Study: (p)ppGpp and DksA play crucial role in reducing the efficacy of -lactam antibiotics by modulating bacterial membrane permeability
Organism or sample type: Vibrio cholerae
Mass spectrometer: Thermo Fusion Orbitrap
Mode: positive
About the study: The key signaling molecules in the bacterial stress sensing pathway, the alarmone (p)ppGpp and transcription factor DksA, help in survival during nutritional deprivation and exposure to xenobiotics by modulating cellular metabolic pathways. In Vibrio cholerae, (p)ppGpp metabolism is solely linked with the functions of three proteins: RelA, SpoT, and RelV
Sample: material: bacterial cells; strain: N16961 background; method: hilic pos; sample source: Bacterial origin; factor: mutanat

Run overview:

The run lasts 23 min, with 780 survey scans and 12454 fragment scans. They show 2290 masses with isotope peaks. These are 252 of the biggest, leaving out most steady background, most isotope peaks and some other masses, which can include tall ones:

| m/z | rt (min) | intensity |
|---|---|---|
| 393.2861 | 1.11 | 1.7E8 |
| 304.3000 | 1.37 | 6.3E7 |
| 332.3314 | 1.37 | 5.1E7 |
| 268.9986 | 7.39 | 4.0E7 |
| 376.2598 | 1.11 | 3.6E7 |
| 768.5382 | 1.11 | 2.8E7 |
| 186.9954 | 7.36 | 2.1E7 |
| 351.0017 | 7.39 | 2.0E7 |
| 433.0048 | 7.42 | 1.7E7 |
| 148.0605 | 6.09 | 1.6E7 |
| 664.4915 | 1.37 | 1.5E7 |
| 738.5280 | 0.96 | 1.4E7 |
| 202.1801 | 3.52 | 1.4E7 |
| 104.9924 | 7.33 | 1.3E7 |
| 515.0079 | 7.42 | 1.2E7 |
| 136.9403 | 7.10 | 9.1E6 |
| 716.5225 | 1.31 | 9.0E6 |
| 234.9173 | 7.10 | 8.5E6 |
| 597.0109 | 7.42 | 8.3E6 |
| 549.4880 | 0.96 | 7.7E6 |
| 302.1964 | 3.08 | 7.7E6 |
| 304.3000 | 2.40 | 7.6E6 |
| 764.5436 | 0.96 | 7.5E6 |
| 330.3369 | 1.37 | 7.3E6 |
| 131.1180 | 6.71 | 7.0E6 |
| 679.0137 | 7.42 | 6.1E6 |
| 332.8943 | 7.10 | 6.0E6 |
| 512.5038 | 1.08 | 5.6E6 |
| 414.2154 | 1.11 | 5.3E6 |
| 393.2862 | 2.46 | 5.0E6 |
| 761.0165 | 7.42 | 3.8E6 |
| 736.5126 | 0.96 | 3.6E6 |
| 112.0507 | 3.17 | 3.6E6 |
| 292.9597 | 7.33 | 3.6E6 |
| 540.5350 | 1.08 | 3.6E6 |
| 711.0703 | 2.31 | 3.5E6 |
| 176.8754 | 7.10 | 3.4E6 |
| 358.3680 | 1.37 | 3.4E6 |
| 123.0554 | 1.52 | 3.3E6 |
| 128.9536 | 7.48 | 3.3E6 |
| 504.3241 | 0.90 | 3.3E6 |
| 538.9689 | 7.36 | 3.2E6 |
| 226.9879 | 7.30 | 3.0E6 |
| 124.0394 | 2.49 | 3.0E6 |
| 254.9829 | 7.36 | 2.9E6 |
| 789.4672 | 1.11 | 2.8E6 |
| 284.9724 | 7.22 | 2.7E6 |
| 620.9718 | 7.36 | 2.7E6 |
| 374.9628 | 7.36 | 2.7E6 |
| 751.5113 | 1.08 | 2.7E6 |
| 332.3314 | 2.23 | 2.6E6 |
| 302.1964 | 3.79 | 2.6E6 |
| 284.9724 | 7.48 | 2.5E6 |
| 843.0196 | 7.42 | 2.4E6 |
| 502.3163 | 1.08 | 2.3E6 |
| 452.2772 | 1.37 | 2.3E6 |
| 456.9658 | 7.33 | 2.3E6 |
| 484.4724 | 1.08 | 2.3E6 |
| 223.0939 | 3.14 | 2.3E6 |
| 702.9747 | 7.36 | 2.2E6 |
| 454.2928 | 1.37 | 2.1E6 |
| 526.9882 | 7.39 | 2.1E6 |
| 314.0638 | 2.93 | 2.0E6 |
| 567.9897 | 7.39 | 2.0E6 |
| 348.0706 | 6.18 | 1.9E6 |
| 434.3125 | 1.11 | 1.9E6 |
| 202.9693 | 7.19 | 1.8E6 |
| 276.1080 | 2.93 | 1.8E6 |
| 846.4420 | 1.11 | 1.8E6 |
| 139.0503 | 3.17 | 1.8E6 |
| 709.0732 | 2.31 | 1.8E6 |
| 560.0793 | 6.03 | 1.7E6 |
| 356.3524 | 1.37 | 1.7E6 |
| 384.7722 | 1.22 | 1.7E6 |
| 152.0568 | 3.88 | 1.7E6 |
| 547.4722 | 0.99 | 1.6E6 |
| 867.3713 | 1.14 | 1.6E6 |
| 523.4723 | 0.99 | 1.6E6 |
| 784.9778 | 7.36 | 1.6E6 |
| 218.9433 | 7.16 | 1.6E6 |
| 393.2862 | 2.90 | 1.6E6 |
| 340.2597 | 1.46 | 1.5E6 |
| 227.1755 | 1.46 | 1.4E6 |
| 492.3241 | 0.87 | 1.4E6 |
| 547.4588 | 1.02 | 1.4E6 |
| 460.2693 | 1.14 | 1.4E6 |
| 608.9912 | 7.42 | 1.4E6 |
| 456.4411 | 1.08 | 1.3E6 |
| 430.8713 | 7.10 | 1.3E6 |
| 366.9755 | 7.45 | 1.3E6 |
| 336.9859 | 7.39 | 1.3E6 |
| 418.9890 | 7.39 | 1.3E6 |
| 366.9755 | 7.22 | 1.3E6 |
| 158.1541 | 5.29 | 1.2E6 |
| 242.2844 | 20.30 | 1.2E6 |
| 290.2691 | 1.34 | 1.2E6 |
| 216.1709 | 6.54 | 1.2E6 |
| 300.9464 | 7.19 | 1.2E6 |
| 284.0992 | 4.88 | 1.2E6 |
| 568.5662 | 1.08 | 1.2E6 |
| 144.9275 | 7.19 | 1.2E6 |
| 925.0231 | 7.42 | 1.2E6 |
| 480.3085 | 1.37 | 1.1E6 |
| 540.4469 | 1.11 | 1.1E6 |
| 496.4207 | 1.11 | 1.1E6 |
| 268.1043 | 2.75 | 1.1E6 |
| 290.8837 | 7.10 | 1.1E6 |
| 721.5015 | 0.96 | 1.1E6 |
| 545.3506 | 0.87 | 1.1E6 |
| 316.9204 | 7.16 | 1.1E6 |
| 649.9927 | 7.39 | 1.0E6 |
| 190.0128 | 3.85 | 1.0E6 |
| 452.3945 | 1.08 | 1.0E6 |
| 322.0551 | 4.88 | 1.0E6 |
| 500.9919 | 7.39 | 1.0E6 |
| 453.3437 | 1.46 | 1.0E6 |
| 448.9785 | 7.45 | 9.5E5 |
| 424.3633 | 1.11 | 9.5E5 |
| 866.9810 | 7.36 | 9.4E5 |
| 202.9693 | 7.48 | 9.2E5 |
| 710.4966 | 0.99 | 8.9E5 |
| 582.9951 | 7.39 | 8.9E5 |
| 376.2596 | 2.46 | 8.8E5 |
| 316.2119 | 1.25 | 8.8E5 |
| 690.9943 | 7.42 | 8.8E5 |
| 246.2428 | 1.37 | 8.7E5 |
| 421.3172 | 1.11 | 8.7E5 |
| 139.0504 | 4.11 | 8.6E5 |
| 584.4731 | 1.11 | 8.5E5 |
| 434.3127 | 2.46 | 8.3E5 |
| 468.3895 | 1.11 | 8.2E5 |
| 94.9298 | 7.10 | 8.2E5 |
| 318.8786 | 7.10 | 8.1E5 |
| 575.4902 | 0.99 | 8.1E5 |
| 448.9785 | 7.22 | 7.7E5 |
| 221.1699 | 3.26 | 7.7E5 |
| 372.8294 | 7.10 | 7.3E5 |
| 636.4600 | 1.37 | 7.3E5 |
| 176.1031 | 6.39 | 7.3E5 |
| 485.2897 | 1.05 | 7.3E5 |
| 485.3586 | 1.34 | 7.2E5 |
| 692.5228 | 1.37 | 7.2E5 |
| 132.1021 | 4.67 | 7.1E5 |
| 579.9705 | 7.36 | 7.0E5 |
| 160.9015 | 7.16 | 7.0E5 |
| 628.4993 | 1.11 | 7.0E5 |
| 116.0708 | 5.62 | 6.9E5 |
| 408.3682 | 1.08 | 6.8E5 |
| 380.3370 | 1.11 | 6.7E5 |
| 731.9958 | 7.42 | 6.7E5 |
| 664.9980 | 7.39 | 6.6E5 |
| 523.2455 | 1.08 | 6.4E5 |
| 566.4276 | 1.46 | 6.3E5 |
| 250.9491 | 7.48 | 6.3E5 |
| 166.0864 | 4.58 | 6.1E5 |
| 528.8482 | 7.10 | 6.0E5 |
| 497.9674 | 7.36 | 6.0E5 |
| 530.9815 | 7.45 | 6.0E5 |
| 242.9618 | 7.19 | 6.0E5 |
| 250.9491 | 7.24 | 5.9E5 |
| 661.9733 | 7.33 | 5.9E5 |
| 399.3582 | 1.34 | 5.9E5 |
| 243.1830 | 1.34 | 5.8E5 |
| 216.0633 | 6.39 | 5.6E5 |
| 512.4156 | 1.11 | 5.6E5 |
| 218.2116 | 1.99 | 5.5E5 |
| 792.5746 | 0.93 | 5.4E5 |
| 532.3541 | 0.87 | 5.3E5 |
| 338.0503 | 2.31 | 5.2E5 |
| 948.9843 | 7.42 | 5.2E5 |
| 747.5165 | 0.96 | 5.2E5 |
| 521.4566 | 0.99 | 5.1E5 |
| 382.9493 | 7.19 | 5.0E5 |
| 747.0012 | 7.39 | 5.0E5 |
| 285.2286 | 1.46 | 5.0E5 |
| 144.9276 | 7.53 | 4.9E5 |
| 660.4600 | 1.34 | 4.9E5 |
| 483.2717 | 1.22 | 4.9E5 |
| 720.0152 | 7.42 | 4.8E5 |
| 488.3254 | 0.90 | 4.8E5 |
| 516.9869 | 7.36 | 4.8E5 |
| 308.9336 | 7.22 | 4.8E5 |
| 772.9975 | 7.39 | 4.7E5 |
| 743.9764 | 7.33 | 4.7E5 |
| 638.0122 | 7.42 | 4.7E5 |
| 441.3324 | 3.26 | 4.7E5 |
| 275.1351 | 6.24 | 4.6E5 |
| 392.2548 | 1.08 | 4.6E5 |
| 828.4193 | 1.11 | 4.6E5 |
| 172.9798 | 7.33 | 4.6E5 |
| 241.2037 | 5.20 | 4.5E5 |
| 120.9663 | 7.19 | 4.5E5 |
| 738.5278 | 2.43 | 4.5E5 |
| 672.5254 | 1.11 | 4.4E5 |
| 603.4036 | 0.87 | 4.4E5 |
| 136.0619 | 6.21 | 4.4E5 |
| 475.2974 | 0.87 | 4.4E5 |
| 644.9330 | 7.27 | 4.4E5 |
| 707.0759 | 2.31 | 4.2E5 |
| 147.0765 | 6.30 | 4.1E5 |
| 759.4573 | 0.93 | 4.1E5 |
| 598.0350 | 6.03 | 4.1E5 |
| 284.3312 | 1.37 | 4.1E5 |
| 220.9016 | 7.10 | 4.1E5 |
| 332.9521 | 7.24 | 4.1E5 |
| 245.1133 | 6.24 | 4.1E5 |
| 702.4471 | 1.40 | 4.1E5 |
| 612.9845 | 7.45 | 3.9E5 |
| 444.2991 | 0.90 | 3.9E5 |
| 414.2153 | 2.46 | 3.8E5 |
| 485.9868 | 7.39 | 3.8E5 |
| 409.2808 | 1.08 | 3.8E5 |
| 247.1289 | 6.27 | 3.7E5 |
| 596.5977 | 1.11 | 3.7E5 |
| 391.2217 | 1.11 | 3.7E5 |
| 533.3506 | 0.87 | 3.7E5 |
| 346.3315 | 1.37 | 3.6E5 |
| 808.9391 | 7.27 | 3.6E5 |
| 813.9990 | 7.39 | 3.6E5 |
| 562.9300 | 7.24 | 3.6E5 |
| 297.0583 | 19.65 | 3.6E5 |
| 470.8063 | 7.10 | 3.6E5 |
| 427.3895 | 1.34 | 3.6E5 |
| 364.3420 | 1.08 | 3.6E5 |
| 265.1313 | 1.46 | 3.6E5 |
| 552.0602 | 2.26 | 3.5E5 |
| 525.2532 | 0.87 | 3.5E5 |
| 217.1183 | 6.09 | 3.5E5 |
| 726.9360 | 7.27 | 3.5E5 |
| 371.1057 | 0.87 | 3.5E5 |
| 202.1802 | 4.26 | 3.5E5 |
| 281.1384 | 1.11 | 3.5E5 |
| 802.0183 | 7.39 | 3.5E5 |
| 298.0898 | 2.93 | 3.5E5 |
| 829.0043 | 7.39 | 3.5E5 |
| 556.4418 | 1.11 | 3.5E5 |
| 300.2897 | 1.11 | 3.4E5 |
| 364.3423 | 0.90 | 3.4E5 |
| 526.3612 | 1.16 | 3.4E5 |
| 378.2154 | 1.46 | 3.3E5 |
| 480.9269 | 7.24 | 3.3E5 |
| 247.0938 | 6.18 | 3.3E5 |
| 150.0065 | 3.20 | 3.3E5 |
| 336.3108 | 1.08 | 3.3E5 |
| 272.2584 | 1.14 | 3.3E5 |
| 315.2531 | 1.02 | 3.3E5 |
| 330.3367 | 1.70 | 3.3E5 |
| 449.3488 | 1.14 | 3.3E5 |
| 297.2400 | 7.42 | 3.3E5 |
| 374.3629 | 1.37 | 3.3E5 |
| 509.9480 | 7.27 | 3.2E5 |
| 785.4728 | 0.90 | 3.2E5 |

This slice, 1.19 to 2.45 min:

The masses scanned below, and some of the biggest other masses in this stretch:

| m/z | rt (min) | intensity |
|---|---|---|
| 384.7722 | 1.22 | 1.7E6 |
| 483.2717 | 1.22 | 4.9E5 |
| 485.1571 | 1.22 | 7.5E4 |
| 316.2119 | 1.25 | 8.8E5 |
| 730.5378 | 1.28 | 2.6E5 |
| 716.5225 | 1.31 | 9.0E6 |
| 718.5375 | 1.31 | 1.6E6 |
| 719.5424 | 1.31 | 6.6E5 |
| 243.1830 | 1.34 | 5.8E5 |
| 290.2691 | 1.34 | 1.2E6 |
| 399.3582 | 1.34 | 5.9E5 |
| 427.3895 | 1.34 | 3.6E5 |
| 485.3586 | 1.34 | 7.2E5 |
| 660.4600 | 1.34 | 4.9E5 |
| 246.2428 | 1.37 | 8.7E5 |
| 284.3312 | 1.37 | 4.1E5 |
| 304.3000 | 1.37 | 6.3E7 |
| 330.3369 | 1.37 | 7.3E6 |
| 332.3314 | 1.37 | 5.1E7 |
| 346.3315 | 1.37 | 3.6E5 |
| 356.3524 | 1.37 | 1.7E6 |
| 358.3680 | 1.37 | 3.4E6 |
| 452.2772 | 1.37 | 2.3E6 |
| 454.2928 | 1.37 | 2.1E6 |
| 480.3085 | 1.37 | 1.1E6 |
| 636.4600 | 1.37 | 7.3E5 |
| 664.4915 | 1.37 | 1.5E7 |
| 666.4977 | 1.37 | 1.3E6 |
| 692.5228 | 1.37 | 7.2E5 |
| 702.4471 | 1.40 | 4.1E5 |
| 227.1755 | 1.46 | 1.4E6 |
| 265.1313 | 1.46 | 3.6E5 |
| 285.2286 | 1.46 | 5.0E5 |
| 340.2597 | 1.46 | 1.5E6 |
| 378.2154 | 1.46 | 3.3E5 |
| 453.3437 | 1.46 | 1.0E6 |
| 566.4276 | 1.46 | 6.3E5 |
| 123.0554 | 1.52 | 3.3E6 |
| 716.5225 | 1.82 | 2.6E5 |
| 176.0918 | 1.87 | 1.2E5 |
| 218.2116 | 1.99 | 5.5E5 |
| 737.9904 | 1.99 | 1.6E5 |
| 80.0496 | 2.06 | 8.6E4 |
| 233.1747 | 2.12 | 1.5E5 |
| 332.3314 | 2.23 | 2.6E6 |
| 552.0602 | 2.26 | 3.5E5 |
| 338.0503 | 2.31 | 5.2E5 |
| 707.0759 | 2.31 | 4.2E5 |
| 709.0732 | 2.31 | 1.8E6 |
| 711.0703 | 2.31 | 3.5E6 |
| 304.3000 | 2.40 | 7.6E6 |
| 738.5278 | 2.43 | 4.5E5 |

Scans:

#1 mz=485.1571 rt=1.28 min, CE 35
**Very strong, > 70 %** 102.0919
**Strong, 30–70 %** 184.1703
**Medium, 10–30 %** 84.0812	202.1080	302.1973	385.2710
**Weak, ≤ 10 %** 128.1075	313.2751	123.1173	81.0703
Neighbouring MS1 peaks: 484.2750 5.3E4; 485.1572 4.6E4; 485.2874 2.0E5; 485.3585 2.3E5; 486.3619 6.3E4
Unassigned. The spectrum may be mixed.

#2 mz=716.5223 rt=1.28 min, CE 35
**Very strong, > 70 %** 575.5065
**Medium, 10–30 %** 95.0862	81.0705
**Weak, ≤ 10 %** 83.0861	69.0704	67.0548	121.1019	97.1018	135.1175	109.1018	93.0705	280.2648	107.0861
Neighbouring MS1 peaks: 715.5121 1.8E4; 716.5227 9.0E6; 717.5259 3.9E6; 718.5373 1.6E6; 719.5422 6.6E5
[M+H]+ of PE 34:2, C39H74NO8P (rule-based lipid annotation).
Peak formulas, by exact mass:
m/z 67.0548 C5H7+
m/z 69.0704 C5H9+
m/z 81.0705 C6H9+
m/z 83.0861 C6H11+
m/z 93.0705 C7H9+
m/z 95.0862 C7H11+
m/z 97.1018 C7H13+
m/z 109.1018 C8H13+
m/z 121.1019 C9H13+
m/z 135.1175 C10H15+
m/z 575.5065 C37H67O4+

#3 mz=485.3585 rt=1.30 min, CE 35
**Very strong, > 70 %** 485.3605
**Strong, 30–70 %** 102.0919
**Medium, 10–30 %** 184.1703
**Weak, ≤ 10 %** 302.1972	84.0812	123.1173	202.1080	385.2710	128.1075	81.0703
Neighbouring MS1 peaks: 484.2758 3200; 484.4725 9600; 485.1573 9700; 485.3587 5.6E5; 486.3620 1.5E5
Ion formula C26H49N2O6+; adduct and structure open. (p = 1.00). Likely class: Piperidines.
Peak formulas, by exact mass:
m/z 81.0703 C6H9+
m/z 84.0812 C5H10N+
m/z 102.0919 C5H12NO+
m/z 123.1173 C9H15+
m/z 128.1075 C7H14NO+
m/z 184.1703 C11H22NO+
m/z 202.1080 C9H16NO4+
m/z 302.1972 C15H28NO5+
m/z 385.2710 C20H37N2O5+
m/z 485.3605 C26H49N2O6+ precursor

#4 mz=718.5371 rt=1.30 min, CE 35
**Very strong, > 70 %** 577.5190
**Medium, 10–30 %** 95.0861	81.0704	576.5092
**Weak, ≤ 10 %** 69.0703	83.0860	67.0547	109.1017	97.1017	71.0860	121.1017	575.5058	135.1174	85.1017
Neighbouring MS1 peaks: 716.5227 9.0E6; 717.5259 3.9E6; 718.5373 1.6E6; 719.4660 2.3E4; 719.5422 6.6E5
[M+H]+ of PE 34:1, C39H76NO8P (rule-based lipid annotation).
Peak formulas, by exact mass:
m/z 67.0547 C5H7+
m/z 69.0703 C5H9+
m/z 71.0860 C5H11+
m/z 81.0704 C6H9+
m/z 83.0860 C6H11+
m/z 95.0861 C7H11+
m/z 97.1017 C7H13+
m/z 109.1017 C8H13+
m/z 121.1017 C9H13+

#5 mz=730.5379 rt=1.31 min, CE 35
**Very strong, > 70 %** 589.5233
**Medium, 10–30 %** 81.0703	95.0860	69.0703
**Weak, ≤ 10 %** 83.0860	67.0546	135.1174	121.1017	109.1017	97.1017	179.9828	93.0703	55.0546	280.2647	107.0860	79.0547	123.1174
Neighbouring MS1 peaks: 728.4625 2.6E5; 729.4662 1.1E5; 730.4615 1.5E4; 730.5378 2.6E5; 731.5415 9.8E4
Fragments are those of a phosphatidylethanolamine. Mass fits PE 35:2, C40H76NO8P, as [M+H]+.
Peak formulas, by exact mass:
m/z 67.0546 C5H7+
m/z 69.0703 C5H9+
m/z 81.0703 C6H9+
m/z 83.0860 C6H11+
m/z 95.0860 C7H11+
m/z 97.1017 C7H13+
m/z 109.1017 C8H13+
m/z 121.1017 C9H13+
m/z 135.1174 C10H15+
m/z 589.5233 C38H69O4+

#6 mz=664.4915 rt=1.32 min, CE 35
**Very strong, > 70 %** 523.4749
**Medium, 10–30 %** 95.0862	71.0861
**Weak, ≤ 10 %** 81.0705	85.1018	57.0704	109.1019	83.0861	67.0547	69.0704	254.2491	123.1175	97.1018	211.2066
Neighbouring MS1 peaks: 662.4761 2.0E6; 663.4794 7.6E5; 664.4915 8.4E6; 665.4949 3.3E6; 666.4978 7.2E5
[M+H]+ of PE 30:0, C35H70NO8P (rule-based lipid annotation).
Peak formulas, by exact mass:
m/z 57.0704 C4H9+
m/z 67.0547 C5H7+
m/z 69.0704 C5H9+
m/z 71.0861 C5H11+
m/z 81.0705 C6H9+
m/z 83.0861 C6H11+
m/z 85.1018 C6H13+
m/z 95.0862 C7H11+
m/z 109.1019 C8H13+
m/z 254.2491 C16H32NO+
m/z 523.4749 C33H63O4+

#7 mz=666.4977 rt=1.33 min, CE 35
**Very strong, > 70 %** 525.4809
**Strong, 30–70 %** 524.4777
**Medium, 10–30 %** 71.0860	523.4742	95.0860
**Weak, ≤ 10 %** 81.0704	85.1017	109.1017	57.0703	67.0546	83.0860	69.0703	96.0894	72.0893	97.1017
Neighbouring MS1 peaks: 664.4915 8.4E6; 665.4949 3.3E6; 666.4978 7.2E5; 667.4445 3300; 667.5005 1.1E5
Ion formula probably C35H71NO8P+. What was isolated is the M+2 isotope of that ion. (p = 0.84)

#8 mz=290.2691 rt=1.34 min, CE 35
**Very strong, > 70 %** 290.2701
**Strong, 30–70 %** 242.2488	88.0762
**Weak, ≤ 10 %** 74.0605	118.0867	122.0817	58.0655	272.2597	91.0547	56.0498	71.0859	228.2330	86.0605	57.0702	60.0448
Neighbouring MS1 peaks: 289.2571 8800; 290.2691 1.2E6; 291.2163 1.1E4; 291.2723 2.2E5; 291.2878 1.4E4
Ion formula probably C16H36NO3+. (p = 0.50).
Peak formulas, by exact mass:
m/z 56.0498 C3H6N+
m/z 58.0655 C3H8N+
m/z 71.0859 C5H11+
m/z 74.0605 C3H8NO+
m/z 88.0762 C4H10NO+
m/z 91.0547 C7H7+
m/z 118.0867 C5H12NO2+
m/z 122.0817 C4H12NO3+
m/z 228.2330 C14H30NO+ loss of C2H6O2
m/z 242.2488 C15H32NO+ loss of CH4O2
m/z 272.2597 C16H34NO2+ loss of H2O
m/z 290.2701 C16H36NO3+ precursor

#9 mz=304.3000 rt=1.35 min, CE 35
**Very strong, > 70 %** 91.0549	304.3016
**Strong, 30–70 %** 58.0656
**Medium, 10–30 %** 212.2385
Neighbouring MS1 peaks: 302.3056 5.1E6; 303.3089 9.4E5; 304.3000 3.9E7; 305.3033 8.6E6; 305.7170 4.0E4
Benzododecinium, CCCCCCCCCCCC[N+](C)(C)Cc1ccccc1 or a close isomer (C21H38N, [M]+). (p = 0.97). Likely class: Benzene and substituted derivatives.
Peak formulas, by exact mass:
m/z 58.0656 C3H8N+
m/z 91.0549 C7H7+
m/z 212.2385 C14H30N+ loss of C7H8
m/z 304.3016 C21H38N+ precursor

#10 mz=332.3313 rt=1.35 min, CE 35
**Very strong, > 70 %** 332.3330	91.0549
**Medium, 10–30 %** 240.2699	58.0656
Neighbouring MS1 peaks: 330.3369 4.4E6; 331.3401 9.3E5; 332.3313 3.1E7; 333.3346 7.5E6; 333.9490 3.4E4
Benzyl-dimethyl-tetradecylammonium, CCCCCCCCCCCCCC[N+](C)(C)Cc1ccccc1 or a close isomer (C23H42N, [M]+). (p = 0.97). Likely class: Benzene and substituted derivatives.
Peak formulas, by exact mass:
m/z 58.0656 C3H8N+
m/z 91.0549 C7H7+
m/z 240.2699 C16H34N+ loss of C7H8
m/z 332.3330 C23H42N+ precursor

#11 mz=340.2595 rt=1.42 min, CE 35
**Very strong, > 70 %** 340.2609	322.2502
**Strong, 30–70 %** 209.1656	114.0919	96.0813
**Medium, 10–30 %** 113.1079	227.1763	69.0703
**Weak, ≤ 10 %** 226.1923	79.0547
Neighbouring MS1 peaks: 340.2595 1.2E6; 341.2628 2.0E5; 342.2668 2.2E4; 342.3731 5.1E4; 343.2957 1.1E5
Ion formula C18H34N3O3+; adduct and structure open. (p = 0.99). Likely class: Lactams.
Peak formulas, by exact mass:
m/z 69.0703 C5H9+
m/z 79.0547 C6H7+
m/z 96.0813 C6H10N+
m/z 113.1079 C6H13N2+
m/z 114.0919 C6H12NO+
m/z 209.1656 C12H21N2O+
m/z 226.1923 C12H24N3O+
m/z 227.1763 C12H23N2O2+
m/z 322.2502 C18H32N3O2+ loss of H2O
m/z 340.2609 C18H34N3O3+ precursor

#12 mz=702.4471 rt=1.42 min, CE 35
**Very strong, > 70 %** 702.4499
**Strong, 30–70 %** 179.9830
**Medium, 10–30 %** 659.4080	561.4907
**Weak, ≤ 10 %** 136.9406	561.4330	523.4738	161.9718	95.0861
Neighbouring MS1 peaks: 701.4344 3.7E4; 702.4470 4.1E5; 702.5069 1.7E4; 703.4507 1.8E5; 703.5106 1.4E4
Appears at about the same time as scan 6, and the two masses fit one molecule, C35H70NO8P, as [M+H]+ there and [M+K]+ here. [M+K]+ of PE 30:0, C35H70NO8P. This ion alone may not settle the call. (p = 0.92).
Peak formulas, by exact mass:
m/z 161.9718 C2H6KNO3P+
m/z 179.9830 C2H8KNO4P+
m/z 523.4738 C33H63O4+
m/z 659.4080 C33H65KO8P+ loss of C2H5N
m/z 702.4499 C35H70KNO8P+ precursor

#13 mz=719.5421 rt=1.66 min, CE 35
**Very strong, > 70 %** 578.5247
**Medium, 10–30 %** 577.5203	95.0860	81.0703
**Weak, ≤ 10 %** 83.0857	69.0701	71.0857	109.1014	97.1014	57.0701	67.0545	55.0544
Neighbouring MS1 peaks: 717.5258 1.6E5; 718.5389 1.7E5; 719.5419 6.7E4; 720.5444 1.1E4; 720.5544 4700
Ion formula probably C39H77NO8P+. What was isolated is the M+1 isotope of that ion.

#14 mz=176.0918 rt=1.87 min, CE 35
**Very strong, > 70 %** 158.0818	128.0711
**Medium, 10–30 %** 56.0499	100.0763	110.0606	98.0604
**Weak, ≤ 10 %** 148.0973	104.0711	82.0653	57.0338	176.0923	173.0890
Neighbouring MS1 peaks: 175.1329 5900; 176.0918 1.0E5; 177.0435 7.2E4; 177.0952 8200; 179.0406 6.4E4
Ion C7H14NO4+, likely [M+H]+ of C7H13NO4; structure open. (p = 0.93).
Peak formulas, by exact mass:
m/z 56.0499 C3H6N+
m/z 57.0338 C3H5O+
m/z 82.0653 C5H8N+ loss of C2H6O4
m/z 98.0604 C5H8NO+ loss of C2H6O3
m/z 100.0763 C5H10NO+ loss of C2H4O3
m/z 104.0711 C4H10NO2+ loss of C3H4O2
m/z 110.0606 C6H8NO+
m/z 128.0711 C6H10NO2+ loss of CH4O2
m/z 148.0973 C6H14NO3+ loss of CO
m/z 158.0818 C7H12NO3+ loss of H2O
m/z 176.0923 C7H14NO4+ precursor

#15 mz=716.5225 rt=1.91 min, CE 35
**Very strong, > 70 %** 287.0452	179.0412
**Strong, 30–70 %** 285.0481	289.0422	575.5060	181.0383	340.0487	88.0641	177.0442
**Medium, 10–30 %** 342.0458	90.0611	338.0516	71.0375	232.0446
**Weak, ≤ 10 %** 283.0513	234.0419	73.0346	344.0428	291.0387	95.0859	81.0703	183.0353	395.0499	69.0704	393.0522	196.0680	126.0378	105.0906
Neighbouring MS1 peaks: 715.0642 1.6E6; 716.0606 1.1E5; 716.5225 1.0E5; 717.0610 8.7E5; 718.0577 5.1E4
Ion formula probably C39H75NO8P+. The spectrum may be mixed.

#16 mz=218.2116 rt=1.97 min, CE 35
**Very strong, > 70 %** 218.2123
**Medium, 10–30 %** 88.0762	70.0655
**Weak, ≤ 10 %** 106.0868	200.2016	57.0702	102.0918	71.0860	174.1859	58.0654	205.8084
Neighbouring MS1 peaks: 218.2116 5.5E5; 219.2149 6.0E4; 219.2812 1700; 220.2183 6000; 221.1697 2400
Tentatively 2-[2-hydroxyethyl(octyl)amino]ethanol, CCCCCCCCN(CCO)CCO (C12H27NO2, [M+H]+). (p = 0.60). Likely class: Organonitrogen compounds.
Peak formulas, by exact mass:
m/z 57.0702 C4H9+
m/z 70.0655 C4H8N+
m/z 71.0860 C5H11+
m/z 88.0762 C4H10NO+
m/z 102.0918 C5H12NO+
m/z 106.0868 C4H12NO2+
m/z 200.2016 C12H26NO+ loss of H2O
m/z 218.2123 C12H28NO2+ precursor
Candidates, with the chance of each:
2-[2-hydroxyethyl(octyl)amino]ethanol, CCCCCCCCN(CCO)CCO as [M+H]+ 0.60
Dodecanoic acid, CCCCCCCCCCCC(=O)O as [M+NH4]+ 0.07
not listed 0.33

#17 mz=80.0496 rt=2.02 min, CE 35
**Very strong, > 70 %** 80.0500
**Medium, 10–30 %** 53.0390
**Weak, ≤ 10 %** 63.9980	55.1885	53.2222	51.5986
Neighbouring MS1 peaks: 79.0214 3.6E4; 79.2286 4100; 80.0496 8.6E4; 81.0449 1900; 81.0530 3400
Ion formula C5H6N+; adduct and structure open. May be an in-source fragment. (p = 0.99).
Peak formulas, by exact mass:
m/z 53.0390 C4H5+ loss of HCN
m/z 80.0500 C5H6N+ precursor

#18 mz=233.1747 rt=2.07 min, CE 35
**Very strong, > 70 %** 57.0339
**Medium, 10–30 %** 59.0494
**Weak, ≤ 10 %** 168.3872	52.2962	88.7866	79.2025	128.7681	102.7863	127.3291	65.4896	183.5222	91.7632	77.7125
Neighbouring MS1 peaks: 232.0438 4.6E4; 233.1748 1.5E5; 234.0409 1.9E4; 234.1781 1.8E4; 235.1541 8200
Ion formula C12H25O4+; adduct and structure open. (p = 0.99).
Peak formulas, by exact mass:
m/z 57.0339 C3H5O+
m/z 59.0494 C3H7O+

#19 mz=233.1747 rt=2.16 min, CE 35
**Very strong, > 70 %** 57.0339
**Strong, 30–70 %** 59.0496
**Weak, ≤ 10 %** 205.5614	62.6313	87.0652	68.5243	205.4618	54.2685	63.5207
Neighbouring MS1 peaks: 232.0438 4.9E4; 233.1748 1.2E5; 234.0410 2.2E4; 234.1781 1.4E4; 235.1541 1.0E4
Ion formula C12H25O4+; adduct and structure open. (p = 0.96).
Peak formulas, by exact mass:
m/z 57.0339 C3H5O+
m/z 59.0496 C3H7O+

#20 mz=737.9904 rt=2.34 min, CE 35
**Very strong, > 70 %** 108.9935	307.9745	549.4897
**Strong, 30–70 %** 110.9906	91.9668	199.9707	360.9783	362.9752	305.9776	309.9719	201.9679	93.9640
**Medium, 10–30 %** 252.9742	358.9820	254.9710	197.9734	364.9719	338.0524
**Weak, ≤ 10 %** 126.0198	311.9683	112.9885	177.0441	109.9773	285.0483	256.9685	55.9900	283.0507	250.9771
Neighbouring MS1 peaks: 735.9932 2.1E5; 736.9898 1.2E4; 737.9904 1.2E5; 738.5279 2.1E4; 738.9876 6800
Unassigned.

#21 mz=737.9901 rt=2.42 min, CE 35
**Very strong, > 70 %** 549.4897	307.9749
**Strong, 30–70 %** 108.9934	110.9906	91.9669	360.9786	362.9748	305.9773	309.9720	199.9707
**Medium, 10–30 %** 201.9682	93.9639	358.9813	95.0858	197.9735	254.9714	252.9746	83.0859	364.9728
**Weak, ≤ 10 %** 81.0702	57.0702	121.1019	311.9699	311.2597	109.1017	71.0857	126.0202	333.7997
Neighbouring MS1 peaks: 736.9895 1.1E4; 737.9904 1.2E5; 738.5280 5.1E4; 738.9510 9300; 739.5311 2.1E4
No annotation.

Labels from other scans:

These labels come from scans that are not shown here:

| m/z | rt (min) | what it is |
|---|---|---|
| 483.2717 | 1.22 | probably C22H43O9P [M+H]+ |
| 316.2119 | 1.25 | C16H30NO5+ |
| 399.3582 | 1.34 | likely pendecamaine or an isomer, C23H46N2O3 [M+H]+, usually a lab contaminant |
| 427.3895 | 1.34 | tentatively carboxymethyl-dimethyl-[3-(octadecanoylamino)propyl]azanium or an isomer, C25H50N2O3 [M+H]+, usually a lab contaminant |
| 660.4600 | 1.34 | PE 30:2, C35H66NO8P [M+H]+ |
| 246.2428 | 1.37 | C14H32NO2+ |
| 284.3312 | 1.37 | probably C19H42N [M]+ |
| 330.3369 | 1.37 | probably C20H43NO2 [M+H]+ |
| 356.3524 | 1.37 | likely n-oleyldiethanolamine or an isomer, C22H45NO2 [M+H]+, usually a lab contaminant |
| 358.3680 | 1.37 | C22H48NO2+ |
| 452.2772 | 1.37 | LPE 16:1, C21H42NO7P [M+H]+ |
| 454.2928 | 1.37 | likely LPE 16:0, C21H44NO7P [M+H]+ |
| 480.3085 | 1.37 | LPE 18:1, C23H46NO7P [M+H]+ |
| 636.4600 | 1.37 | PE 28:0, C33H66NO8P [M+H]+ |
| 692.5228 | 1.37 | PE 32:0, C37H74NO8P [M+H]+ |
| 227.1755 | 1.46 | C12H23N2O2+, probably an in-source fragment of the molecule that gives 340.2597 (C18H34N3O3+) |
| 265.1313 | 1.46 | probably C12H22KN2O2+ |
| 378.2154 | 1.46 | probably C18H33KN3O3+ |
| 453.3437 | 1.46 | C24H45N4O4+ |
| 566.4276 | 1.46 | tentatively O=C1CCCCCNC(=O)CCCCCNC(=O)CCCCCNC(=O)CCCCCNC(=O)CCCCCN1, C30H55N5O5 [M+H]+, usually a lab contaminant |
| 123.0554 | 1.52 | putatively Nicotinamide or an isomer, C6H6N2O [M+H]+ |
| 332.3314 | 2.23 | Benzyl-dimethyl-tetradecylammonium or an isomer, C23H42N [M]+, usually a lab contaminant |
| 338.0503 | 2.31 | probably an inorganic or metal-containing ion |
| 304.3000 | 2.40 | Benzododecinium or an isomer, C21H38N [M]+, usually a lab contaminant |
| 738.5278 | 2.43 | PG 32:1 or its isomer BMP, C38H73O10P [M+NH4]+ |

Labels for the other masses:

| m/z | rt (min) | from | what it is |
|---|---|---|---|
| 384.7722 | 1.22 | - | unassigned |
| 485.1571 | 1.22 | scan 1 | unassigned |
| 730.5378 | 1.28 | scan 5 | PE 35:2, C40H76NO8P [M+H]+ |
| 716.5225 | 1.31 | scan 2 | PE 34:2, C39H74NO8P [M+H]+ |
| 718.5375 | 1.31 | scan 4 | PE 34:1, C39H76NO8P [M+H]+ |
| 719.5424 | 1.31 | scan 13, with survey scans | probably an isotope peak of 716.5225 |
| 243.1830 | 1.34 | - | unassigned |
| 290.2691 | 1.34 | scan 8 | tentatively C16H36NO3+ |
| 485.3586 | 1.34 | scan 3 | C26H49N2O6+ |
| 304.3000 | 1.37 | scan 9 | Benzododecinium or an isomer, C21H38N [M]+, usually a lab contaminant |
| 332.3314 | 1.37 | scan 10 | Benzyl-dimethyl-tetradecylammonium or an isomer, C23H42N [M]+, usually a lab contaminant |
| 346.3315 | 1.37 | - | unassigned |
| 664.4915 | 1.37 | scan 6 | PE 30:0, C35H70NO8P [M+H]+ |
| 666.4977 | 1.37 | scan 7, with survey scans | probably an isotope peak of 664.4915 |
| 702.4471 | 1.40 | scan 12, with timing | probably [M+K]+ of the molecule that gives 664.4915 (PE 30:0) |
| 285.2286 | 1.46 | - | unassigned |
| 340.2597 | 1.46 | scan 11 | C18H34N3O3+ |
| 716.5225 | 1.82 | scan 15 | tentatively C39H75NO8P+ (the spectrum may be mixed) |
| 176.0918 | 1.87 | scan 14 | probably C7H13NO4 [M+H]+ |
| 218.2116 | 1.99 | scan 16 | tentatively 2-[2-hydroxyethyl(octyl)amino]ethanol, C12H27NO2 [M+H]+, usually a lab contaminant |
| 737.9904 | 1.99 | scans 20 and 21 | unassigned |
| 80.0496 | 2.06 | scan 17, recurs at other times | C5H6N+ (perhaps background, or a peak's tail) |
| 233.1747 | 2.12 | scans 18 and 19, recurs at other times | C12H25O4+ (perhaps background, or a peak's tail) |
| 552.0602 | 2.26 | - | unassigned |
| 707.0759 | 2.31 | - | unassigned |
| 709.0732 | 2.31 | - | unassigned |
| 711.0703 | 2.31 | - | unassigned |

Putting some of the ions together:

- At 1.37 min, 2 masses probably come from one molecule, PE 30:0 (C35H70NO8P): 664.4915 [M+H]+ and 702.4471 [M+K]+.